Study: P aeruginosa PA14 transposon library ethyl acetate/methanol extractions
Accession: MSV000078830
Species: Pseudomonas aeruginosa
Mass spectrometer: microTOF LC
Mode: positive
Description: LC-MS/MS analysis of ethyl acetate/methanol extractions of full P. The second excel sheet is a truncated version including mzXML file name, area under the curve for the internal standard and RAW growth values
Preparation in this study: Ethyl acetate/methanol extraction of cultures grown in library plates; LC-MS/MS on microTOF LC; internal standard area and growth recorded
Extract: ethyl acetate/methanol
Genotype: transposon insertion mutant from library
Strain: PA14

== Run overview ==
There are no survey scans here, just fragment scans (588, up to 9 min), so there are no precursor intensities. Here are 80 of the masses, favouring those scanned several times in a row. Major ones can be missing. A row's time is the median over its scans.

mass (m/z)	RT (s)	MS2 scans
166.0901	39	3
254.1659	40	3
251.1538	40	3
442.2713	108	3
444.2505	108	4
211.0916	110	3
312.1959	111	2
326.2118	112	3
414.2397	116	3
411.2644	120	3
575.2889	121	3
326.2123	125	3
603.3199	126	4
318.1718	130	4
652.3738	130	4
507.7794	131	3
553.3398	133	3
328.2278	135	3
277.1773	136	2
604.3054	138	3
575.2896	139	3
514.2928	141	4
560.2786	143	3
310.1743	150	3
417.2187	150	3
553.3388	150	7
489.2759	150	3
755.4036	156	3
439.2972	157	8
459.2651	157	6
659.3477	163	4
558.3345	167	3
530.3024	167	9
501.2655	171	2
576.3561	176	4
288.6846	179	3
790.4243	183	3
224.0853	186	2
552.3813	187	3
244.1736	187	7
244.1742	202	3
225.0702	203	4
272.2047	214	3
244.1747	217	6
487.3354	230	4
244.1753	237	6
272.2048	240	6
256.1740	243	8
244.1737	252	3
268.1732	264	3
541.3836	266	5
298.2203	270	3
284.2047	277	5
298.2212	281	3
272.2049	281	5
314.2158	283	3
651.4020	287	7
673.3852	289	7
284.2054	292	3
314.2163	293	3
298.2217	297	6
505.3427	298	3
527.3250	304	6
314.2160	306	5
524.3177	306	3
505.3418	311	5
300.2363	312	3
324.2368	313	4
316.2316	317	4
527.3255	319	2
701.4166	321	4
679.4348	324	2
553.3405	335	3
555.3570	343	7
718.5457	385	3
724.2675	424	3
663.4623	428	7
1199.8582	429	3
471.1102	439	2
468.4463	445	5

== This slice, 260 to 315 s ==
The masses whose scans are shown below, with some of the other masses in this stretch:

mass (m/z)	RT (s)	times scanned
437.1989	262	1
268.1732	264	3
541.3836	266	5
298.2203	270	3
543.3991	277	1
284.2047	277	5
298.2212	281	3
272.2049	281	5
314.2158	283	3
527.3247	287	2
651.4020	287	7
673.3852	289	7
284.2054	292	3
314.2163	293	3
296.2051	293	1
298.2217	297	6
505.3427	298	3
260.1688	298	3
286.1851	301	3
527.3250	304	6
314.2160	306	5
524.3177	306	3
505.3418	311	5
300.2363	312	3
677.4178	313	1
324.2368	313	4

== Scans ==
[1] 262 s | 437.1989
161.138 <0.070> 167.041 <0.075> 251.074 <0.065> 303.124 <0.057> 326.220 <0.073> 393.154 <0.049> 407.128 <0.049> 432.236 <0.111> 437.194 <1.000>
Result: Best ion formula, uncertain: C24H30NaO6+. This ion alone may not settle the call.

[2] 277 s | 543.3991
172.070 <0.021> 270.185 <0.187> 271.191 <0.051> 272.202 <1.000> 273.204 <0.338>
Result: Best ion formula, uncertain: C36H51N2O2+. Estimated probability 0.82.
Assigned peaks:
  m/z 272.202 C18H26NO+
  m/z 270.185 C18H24NO+

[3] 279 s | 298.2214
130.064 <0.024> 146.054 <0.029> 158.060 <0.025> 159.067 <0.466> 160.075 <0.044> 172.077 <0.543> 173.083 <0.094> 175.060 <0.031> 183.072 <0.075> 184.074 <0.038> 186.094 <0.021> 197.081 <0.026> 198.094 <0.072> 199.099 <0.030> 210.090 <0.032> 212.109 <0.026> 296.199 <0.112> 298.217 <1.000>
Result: Tentatively CCCCCCCCC=CCc1cc(=O)c2ccccc2[nH]1 or a related isomer (C20H27NO, [M+H]+). Estimated probability 0.51. Likely class: Quinolines and derivatives.
Assigned peaks:
  m/z 298.217 precursor
  m/z 212.109 C14H14NO+ (C6H14 lost)
  m/z 172.077 C11H10NO+
  m/z 160.075 C10H10NO+
  m/z 158.060 C10H8NO+
  m/z 130.064 C9H8N+

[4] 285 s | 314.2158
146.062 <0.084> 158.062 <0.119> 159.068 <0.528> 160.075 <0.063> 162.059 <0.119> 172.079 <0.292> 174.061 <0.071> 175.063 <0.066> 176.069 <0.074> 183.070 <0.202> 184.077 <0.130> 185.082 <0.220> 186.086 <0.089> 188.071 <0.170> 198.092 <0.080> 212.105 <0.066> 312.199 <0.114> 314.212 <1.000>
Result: C20H28NO2+; most likely C20H27NO2 as [M+H]+. No structure assigned. Estimated probability 0.72.
Assigned peaks:
  m/z 314.212 precursor
  m/z 212.105 C14H14NO+
  m/z 198.092 C13H12NO+
  m/z 188.071 C11H10NO2+
  m/z 184.077 C12H10NO+
  m/z 176.069 C10H10NO2+
  m/z 160.075 C10H10NO+

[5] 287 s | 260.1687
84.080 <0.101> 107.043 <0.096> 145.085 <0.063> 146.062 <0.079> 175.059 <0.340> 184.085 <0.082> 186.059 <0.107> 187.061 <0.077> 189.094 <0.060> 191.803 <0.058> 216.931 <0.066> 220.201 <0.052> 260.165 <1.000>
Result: Reads as calcium adduct ion (CaC15H26N+). This scan alone may not settle the call. Estimated probability 0.71.

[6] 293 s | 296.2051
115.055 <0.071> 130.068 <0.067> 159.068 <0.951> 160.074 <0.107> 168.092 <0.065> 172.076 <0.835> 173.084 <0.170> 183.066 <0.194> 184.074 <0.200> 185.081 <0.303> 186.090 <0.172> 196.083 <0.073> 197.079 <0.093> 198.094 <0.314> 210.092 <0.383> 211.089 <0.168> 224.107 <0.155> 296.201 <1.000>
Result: Best ion formula, uncertain: C20H26NO+. Estimated probability 0.77.
Assigned peaks:
  m/z 296.201 precursor
  m/z 224.107 C15H14NO+ (C5H12 lost)
  m/z 210.092 C14H12NO+ (C6H14 lost)
  m/z 198.094 C13H12NO+ (C7H14 lost)
  m/z 186.090 C12H12NO+
  m/z 172.076 C11H10NO+
  m/z 115.055 C9H7+

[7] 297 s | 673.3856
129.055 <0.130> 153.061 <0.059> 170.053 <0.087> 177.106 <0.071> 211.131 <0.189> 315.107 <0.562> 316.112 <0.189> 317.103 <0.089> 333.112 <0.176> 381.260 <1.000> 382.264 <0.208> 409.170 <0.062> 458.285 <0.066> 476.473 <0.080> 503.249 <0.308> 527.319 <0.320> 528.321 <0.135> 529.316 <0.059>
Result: Tentatively Rha-Rha-C10-C10, CCCCCCCC(CC(=O)O)OC(=O)CC(CCCCCCC)OC1OC(C)C(O)C(O)C1OC1OC(C)C(O)C(O)C1O or a related isomer (C32H58O13, [M+Na]+). Estimated probability 0.63. Likely class: Fatty Acyls.
Assigned peaks:
  m/z 527.319 C26H48NaO9+
  m/z 317.103 C17H17O6+
  m/z 129.055 C6H9O3+

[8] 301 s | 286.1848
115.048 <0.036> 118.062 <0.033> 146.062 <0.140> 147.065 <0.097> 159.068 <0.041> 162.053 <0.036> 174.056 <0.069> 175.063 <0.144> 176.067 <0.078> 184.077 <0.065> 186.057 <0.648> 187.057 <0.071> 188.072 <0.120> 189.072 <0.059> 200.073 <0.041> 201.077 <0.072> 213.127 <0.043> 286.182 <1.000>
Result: Reads as calcium adduct ion (CaC17H28N+). Estimated probability 0.81.

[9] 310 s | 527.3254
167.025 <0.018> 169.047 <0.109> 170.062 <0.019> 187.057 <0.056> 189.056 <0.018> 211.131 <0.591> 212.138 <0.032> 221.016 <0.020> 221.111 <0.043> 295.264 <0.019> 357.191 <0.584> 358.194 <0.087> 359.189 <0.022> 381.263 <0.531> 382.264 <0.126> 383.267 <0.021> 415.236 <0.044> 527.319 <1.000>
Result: Likely Rha-C10-C10, CCCCCCCC(CC(=O)O)OC(=O)CC(CCCCCCC)OC1OC(C)C(O)C(O)C1O or a close isomer (C26H48O9, [M+Na]+). Estimated probability 0.80. Likely class: Fatty Acyls.
Assigned peaks:
  m/z 527.319 precursor
  m/z 415.236 C21H35O8+
  m/z 187.057 C6H12NaO5+
  m/z 169.047 C6H10NaO4+

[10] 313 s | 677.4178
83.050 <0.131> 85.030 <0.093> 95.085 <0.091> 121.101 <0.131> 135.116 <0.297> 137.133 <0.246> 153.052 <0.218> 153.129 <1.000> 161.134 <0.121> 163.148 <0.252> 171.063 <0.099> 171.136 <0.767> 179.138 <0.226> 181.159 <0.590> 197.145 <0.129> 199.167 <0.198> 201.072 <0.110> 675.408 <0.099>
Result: Tentatively CCCCCCC=CCC(CC(=O)O)OC(=O)CC(CCCCCCC)OC1OC(C)C(O)C(O)C1OC1OC(C)C(O)C(O)C1O or a related isomer (C34H60O13, [M+H]+). This scan alone may not settle the call. Estimated probability 0.50.
Assigned peaks:
  m/z 201.072 C16H9+
  m/z 181.159 C12H21O+
  m/z 171.136 C10H19O2+
  m/z 163.148 C12H19+
  m/z 161.134 C12H17+
  m/z 153.129 C10H17O+
  m/z 137.133 C10H17+
  m/z 135.116 C10H15+
  m/z 121.101 C9H13+
  m/z 95.085 C7H11+
  m/z 85.030 C4H5O2+
  m/z 83.050 C5H7O+

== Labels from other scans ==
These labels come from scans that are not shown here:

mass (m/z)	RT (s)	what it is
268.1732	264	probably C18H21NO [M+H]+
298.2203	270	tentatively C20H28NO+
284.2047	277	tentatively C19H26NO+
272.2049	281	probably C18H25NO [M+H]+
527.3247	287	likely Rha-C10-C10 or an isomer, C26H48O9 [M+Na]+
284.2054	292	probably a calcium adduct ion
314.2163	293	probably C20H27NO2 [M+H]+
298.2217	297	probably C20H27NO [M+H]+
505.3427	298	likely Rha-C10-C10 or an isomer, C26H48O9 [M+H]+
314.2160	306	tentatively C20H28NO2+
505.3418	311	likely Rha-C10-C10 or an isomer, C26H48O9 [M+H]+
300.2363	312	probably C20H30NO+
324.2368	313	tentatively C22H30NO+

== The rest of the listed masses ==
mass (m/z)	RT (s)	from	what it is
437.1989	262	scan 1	tentatively C24H30NaO6+
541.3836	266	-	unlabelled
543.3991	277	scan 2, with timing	probably [2M+H]+ of the molecule that gives 272.2049 (C18H25NO)
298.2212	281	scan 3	tentatively CCCCCCCCC=CCc1cc(=O)c2ccccc2[nH]1 or an isomer, C20H27NO [M+H]+
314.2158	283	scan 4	probably C20H27NO2 [M+H]+
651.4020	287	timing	probably [M+H]+ of the molecule that gives 673.3852 (tentatively Rha-Rha-C10-C10 or an isomer)
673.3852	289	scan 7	tentatively Rha-Rha-C10-C10 or an isomer, C32H58O13 [M+Na]+
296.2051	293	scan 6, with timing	probably [M+H-H2O]+ of the molecule that gives 314.2163 (C20H27NO2)
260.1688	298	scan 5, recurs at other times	probably a calcium adduct ion (perhaps background, or a peak's tail)
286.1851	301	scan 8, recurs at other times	probably a calcium adduct ion (perhaps background, or a peak's tail)
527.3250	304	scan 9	likely Rha-C10-C10 or an isomer, C26H48O9 [M+Na]+
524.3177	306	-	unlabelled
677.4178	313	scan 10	tentatively CCCCCCC=CCC(CC(=O)O)OC(=O)CC(CCCCCCC)OC1OC(C)C(O)C(O)C1OC1OC(C)C(O)C(O)C1O or an isomer, C34H60O13 [M+H]+

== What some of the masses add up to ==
- At 281 s, 2 masses probably come from one molecule, C18H25NO: 272.2049 [M+H]+ and 543.3991 [2M+H]+.
- At 289 s, 2 masses probably come from one molecule, tentatively Rha-Rha-C10-C10 or an isomer (C32H58O13): 673.3852 [M+Na]+ and 651.4020 [M+H]+.
- At 293 s, 2 masses probably come from one molecule, C20H27NO2: 314.2163 [M+H]+ and 296.2051 [M+H-H2O]+.